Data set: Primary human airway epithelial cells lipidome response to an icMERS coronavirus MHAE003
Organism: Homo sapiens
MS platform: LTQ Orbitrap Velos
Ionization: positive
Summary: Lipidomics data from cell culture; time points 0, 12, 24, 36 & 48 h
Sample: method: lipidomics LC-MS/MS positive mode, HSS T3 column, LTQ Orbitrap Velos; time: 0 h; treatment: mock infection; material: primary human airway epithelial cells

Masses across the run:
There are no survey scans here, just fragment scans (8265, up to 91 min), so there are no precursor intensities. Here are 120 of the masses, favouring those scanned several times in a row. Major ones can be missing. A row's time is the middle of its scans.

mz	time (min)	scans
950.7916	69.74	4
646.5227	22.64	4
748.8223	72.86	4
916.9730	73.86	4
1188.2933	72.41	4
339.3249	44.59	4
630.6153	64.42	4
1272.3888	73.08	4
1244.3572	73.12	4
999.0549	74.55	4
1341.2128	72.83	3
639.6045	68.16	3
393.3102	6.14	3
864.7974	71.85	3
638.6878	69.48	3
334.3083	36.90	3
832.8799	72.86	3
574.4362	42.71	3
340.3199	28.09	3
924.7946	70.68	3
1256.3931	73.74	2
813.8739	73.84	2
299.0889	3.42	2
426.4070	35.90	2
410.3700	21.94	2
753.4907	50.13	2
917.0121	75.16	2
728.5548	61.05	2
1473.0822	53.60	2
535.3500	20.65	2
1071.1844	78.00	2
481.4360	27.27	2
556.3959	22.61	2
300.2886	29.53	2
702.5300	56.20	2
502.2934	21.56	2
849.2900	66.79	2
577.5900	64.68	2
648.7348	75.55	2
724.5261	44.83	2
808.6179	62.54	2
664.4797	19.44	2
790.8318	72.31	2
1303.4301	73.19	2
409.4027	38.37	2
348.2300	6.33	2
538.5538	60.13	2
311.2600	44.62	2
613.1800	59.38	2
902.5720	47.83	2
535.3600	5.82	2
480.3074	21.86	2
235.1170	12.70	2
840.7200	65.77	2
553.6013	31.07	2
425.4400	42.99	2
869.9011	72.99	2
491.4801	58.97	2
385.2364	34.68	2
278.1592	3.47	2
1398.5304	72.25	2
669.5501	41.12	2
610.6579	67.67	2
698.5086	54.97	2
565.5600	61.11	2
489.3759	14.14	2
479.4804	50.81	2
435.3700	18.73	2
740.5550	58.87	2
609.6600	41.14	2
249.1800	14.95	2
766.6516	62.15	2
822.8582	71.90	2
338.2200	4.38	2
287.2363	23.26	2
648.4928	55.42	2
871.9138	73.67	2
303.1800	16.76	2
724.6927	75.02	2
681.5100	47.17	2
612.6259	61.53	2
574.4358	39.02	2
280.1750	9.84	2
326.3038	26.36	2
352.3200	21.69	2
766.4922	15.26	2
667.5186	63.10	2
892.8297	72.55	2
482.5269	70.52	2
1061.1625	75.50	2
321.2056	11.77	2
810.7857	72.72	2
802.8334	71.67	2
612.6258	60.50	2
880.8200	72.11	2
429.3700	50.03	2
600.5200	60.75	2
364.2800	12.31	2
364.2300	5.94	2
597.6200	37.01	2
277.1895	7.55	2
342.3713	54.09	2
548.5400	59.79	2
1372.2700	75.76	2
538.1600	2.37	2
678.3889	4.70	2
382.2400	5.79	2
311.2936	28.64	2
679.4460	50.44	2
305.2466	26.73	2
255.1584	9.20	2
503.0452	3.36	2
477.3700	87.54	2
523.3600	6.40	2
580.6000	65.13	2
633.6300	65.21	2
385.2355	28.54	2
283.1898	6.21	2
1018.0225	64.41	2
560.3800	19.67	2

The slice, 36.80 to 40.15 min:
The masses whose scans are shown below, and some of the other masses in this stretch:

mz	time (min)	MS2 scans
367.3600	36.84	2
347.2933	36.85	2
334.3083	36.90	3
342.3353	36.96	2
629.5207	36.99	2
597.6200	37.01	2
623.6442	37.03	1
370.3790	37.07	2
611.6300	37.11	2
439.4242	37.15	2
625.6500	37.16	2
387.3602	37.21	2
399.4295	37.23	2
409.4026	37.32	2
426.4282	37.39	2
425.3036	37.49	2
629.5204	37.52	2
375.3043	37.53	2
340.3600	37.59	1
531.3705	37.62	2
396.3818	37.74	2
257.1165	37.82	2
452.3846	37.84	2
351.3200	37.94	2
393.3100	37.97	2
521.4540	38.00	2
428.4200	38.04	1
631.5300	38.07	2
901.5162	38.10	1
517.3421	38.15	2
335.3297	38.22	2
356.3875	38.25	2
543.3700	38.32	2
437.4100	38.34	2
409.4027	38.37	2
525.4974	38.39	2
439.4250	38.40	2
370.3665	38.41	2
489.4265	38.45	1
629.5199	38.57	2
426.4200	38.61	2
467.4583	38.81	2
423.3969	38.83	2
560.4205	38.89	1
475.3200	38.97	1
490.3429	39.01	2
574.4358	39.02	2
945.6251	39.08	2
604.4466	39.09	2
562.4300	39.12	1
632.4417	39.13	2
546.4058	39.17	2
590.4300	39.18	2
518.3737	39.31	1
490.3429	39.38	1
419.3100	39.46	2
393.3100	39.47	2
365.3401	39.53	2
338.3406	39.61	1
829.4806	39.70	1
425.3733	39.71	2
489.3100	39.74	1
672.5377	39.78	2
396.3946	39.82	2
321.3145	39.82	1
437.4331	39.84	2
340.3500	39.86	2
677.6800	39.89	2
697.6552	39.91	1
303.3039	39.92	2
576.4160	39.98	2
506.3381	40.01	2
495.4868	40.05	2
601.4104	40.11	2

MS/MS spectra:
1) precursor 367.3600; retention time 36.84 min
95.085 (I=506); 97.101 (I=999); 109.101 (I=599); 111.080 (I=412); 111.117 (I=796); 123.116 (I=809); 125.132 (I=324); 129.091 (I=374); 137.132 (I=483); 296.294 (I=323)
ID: Small ions: 123.116 C9H15+, 111.117 C8H15+, 109.101 C8H13+, 97.101 C7H13+, 95.085 C7H11+.

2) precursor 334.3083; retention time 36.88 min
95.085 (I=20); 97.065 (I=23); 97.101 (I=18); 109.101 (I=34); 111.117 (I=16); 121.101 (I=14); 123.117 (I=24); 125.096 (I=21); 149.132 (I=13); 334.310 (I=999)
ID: Fragments: 125.096 C8H13O+, 123.117 C9H15+, 109.101 C8H13+, 97.101 C7H13+, 97.065 C6H9O+, 95.085 C7H11+. Best ion formula, uncertain: C22H40NO+. (p = 0.79)

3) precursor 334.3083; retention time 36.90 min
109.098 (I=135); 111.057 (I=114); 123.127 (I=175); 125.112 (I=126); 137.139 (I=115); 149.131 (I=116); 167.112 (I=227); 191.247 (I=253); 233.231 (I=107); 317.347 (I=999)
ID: Best ion formula, uncertain: C22H40NO+. A better scan would help confirm this. Much of the strong signal is not assigned to this ion.

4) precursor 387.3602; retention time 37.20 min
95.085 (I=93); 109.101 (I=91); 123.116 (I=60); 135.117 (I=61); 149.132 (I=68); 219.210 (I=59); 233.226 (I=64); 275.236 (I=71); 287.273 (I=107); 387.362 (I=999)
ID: Peaks explained: 287.273 C21H35+, 95.085 C7H11+. Composition C27H47O+; not identified further. (p = 1.00) Likely class: Steroids and steroid derivatives.

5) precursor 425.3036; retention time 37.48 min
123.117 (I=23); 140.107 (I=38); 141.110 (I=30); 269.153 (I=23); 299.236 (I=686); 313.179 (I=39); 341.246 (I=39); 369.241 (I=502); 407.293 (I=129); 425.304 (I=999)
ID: Fragments: 407.293 C28H39O2+, 369.241 C24H33O3+, 299.236 C21H31O+. Composition C28H41O3+; not identified further. (p = 0.94)

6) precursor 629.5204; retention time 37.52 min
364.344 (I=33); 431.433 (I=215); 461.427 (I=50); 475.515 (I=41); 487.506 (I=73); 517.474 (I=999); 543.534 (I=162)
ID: Likely inorganic or metal-containing ion. A better scan would help confirm this. (p = 0.64)

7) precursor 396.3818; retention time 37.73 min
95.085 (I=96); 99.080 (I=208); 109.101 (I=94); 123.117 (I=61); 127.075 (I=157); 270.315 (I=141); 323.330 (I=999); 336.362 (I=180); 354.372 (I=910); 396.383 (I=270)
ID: Assigned ions: 354.372 C23H48NO+, 336.362 C23H46N+, 323.330 C22H43O+, 270.315 C18H40N+, 127.075 C7H11O2+, 99.080 C6H11O+. Ion C25H50NO2+, likely [M+H]+ of C25H49NO2; structure open. (p = 0.79)

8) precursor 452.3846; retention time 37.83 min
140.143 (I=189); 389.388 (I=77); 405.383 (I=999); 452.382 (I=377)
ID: Ranked ion formulas (unconfirmed): C26H50N3O3+, score 0.10. Small ions: 140.143 C9H18N+.

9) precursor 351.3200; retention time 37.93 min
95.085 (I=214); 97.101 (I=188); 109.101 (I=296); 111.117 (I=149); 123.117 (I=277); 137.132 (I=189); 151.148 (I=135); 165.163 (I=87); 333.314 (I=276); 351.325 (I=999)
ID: Small ions: 137.132 C10H17+, 123.117 C9H15+, 109.101 C8H13+, 97.101 C7H13+, 95.085 C7H11+.

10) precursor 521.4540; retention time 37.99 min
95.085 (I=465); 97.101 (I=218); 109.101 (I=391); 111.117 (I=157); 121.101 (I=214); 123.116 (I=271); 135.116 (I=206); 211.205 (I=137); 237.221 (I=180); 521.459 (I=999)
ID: Assigned product ions: 109.101 C8H13+, 95.085 C7H11+. Ion C33H61O4+, likely [M+H-H2O]+ of C33H62O5; structure open. (p = 0.95) Likely class: Glycerolipids.

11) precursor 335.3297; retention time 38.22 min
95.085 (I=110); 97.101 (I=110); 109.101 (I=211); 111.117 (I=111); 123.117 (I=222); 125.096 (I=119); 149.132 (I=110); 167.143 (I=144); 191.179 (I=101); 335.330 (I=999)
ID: Fragment formulas: 167.143 C11H19O+, 123.117 C9H15+, 109.101 C8H13+. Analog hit: Lactobacillic acid | CCCCCCC1CC1CCCCCCCCCC(=O)O | [M+H-H2O]+ | delta +56.0626 | +C4H8. Ion formula C23H43O+. Treat the relationship as a lead only.

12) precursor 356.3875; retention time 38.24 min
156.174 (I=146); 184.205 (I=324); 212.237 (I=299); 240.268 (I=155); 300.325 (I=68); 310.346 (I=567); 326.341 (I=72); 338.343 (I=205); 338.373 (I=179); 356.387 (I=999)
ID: Assigned product ions: 326.341 C21H44NO+, 310.346 C21H44N+, 240.268 C16H34N+, 212.237 C14H30N+, 184.205 C12H26N+, 156.174 C10H22N+. Best ion formula, uncertain: C23H50NO+. (p = 0.86)

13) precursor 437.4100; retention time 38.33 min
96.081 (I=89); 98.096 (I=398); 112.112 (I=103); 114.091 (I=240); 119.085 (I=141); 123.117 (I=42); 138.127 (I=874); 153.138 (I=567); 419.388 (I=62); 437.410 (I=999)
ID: Assigned ions: 153.138 C9H17N2+, 138.127 C9H16N+, 98.096 C6H12N+. Best ion formula, uncertain: C27H53N2O2+. (p = 0.56)

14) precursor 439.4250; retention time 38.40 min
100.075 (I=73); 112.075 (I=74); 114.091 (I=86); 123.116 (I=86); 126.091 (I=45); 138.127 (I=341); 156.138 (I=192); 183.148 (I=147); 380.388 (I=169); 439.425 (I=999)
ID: Ranked ion formulas (unconfirmed): C27H55N2O2+, score 0.23. Small ions: 138.127 C9H16N+, 123.116 C9H15+.

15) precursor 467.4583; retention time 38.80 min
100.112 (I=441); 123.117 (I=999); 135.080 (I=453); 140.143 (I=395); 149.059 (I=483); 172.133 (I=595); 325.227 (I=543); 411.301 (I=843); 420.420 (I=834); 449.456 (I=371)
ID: Small ions: 140.143 C9H18N+, 123.117 C9H15+, 100.112 C6H14N+.

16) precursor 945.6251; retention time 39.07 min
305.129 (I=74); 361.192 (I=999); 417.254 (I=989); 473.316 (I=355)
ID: Best ion formula, uncertain: C58H91O6P2+. (p = 0.65). Likely class: Benzene and substituted derivatives.
Chance of each structure for C29H45O3P [2M+H]+: bis(2,4-ditert-butylphenyl) methyl phosphite, COP(Oc1ccc(C(C)(C)C)cc1C(C)(C)C)Oc1ccc(C(C)(C)C)cc1C(C)(C)C, p=29%; CC(C)(C)c1ccc(OP(C)(=O)Oc2ccc(C(C)(C)C)cc2C(C)(C)C)c(C(C)(C)C)c1, p=11%; none of these, p=60%

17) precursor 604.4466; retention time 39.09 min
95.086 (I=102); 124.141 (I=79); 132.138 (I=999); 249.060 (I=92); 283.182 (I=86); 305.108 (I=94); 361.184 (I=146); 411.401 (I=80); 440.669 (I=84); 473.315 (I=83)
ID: Small ions: 132.138 C7H18NO+, 95.086 C7H11+.

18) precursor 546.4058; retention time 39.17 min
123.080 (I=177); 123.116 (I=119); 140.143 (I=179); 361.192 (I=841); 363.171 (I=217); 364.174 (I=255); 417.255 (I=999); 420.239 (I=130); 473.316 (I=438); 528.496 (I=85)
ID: Small ions: 140.143 C9H18N+, 123.116 C9H15+.

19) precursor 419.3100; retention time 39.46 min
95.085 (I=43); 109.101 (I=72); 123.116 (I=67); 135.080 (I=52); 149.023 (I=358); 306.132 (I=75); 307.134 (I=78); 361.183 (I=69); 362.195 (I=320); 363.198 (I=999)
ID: Small ions: 123.116 C9H15+, 109.101 C8H13+.

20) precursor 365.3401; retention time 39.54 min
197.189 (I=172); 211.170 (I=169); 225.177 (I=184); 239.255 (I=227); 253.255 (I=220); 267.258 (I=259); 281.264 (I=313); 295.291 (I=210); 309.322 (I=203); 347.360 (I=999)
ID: Composition C24H45O2+; not identified further. A better scan would help confirm this. Much of the strong signal is not assigned to this ion.

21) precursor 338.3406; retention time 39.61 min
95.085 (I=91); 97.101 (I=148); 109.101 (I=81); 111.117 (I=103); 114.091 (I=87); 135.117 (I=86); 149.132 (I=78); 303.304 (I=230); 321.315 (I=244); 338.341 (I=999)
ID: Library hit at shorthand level: FA 22:1 amide | C22H43NO | [M+H]+. Belongs to fatty acid amide.

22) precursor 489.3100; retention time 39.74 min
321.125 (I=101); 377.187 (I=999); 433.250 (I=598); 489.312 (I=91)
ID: Fragment formulas: 433.250 C25H38O4P+, 377.187 C21H30O4P+, 321.125 C17H22O4P+. Ion C29H46O4P+, likely [M+H]+ of C29H45O4P; structure open. (p = 0.92).
Chance of each structure for C29H45O4P [M+H]+: bis(2,4-ditert-butylphenyl) methyl phosphate, COP(=O)(Oc1ccc(C(C)(C)C)cc1C(C)(C)C)Oc1ccc(C(C)(C)C)cc1C(C)(C)C, p=31%; none of these, p=69%

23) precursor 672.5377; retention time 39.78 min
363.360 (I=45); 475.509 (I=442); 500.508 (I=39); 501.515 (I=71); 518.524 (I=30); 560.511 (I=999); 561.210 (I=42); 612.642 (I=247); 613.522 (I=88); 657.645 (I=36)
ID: Likely inorganic or metal-containing ion. A better scan would help confirm this. (p = 0.69)

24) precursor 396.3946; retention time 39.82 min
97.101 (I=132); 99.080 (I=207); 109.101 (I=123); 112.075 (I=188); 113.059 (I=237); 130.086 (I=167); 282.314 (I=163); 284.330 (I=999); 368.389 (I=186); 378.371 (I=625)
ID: Small ions: 109.101 C8H13+, 97.101 C7H13+.

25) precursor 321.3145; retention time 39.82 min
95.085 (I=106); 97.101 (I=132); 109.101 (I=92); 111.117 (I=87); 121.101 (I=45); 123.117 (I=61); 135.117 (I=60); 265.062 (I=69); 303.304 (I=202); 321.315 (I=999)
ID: Fragments: 303.304 C22H39+, 97.101 C7H13+, 95.085 C7H11+. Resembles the [M+H-H2O]+ spectrum of Lactobacillic acid (CCCCCCC1CC1CCCCCCCCCC(=O)O, m/z 279.2682); the precursor differs by +C3H6. Ion formula C22H41O+.

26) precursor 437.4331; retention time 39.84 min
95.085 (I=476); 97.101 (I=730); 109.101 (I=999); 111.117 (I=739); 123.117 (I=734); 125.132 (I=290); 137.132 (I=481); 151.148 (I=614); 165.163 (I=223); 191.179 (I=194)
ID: Fragment formulas: 151.148 C11H19+, 137.132 C10H17+, 123.117 C9H15+, 111.117 C8H15+, 109.101 C8H13+, 97.101 C7H13+. Ion C29H57O2+, likely [M+H]+ of C29H56O2; structure open. (p = 0.86)

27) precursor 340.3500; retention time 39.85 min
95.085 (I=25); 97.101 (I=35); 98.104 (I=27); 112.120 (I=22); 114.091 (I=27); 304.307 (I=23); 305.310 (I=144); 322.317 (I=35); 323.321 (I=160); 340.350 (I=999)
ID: Small ions: 97.101 C7H13+, 95.085 C7H11+.

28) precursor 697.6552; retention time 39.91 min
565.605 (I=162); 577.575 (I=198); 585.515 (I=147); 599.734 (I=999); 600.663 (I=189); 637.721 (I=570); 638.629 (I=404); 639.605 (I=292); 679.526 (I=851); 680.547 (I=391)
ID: Likely inorganic or metal-containing ion. (p = 0.65)

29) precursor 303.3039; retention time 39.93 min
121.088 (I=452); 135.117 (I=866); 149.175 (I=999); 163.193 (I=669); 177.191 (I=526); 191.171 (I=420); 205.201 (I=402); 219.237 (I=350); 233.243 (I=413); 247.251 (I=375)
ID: Composition C22H39+; not identified further. A better scan would help confirm this. Much of the strong signal is not assigned to this ion.

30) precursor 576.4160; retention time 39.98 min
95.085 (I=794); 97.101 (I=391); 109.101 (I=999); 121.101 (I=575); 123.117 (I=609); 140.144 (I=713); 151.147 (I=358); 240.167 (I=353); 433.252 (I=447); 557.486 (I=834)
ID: Small ions: 140.144 C9H18N+, 123.117 C9H15+, 121.101 C9H13+, 109.101 C8H13+, 95.085 C7H11+.

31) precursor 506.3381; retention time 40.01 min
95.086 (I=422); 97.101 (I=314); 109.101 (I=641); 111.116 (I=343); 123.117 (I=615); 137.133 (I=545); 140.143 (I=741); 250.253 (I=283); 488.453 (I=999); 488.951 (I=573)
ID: Small ions: 140.143 C9H18N+, 137.133 C10H17+, 123.117 C9H15+, 109.101 C8H13+, 95.086 C7H11+.

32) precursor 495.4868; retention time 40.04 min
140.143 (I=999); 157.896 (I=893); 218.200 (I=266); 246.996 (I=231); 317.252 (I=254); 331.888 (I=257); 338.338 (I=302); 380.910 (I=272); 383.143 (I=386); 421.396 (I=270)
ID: Best ion formula, uncertain: C31H63N2O2+. A better scan would help confirm this.

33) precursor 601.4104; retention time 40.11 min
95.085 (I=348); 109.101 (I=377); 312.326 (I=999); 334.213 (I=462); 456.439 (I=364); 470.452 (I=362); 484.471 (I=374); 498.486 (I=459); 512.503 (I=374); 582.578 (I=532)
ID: Small ions: 109.101 C8H13+, 95.085 C7H11+.

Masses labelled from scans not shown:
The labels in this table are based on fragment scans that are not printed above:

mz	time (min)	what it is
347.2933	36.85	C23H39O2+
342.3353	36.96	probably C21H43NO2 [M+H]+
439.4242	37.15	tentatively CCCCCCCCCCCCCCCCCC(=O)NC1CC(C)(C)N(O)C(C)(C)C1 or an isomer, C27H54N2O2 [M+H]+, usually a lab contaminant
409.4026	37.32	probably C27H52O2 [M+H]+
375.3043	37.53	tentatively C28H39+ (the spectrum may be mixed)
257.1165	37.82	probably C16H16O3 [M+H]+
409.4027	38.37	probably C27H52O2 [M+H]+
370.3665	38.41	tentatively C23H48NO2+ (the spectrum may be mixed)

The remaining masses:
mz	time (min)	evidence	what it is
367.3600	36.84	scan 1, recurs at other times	unassigned (perhaps background, or a peak's tail)
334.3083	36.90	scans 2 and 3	tentatively C22H40NO+
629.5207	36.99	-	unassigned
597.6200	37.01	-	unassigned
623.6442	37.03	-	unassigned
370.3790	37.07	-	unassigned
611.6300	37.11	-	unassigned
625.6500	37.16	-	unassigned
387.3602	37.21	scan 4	C27H47O+
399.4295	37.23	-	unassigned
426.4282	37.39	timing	probably [M+NH4]+ of the molecule that gives 409.4026 (C27H52O2)
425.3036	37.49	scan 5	C28H41O3+
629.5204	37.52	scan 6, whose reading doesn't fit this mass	unassigned
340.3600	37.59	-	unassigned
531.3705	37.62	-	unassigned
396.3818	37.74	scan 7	probably C25H49NO2 [M+H]+
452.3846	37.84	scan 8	unassigned
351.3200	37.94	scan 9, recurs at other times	unassigned (perhaps background, or a peak's tail)
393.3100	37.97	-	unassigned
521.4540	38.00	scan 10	probably C33H62O5 [M+H-H2O]+
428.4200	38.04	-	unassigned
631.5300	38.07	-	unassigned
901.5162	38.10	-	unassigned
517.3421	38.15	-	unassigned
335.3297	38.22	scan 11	C23H43O+
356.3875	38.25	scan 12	tentatively C23H50NO+
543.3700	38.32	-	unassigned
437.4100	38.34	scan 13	tentatively C27H53N2O2+
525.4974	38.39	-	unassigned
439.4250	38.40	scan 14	unassigned
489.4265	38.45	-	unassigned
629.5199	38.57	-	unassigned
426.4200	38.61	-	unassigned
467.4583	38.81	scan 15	unassigned
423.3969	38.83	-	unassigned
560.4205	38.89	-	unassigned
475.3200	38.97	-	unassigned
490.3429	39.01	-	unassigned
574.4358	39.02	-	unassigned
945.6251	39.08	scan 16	tentatively C58H91O6P2+
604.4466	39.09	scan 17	unassigned
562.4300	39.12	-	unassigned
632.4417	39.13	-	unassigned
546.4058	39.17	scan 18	unassigned
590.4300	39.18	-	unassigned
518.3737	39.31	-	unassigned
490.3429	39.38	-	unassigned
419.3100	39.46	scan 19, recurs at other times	unassigned (perhaps background, or a peak's tail)
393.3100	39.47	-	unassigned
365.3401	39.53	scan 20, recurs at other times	probably C24H45O2+ (the spectrum may be mixed) (perhaps background, or a peak's tail)
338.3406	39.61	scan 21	putatively FA 22:1 amide, C22H43NO [M+H]+, usually a lab contaminant
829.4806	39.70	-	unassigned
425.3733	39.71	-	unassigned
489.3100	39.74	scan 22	probably C29H45O4P [M+H]+
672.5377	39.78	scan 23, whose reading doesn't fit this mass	unassigned
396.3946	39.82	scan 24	unassigned
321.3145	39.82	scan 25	C22H41O+
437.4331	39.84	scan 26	probably C29H56O2 [M+H]+
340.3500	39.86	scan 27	unassigned
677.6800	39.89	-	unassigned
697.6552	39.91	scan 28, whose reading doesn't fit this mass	unassigned
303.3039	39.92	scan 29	probably C22H39+ (the spectrum may be mixed)
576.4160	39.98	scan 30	unassigned
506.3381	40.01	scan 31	unassigned
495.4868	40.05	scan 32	tentatively C31H63N2O2+
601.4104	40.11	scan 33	unassigned

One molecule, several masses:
- At 37.32 min, 2 masses probably come from one molecule, C27H52O2: 409.4026 [M+H]+ and 426.4282 [M+NH4]+.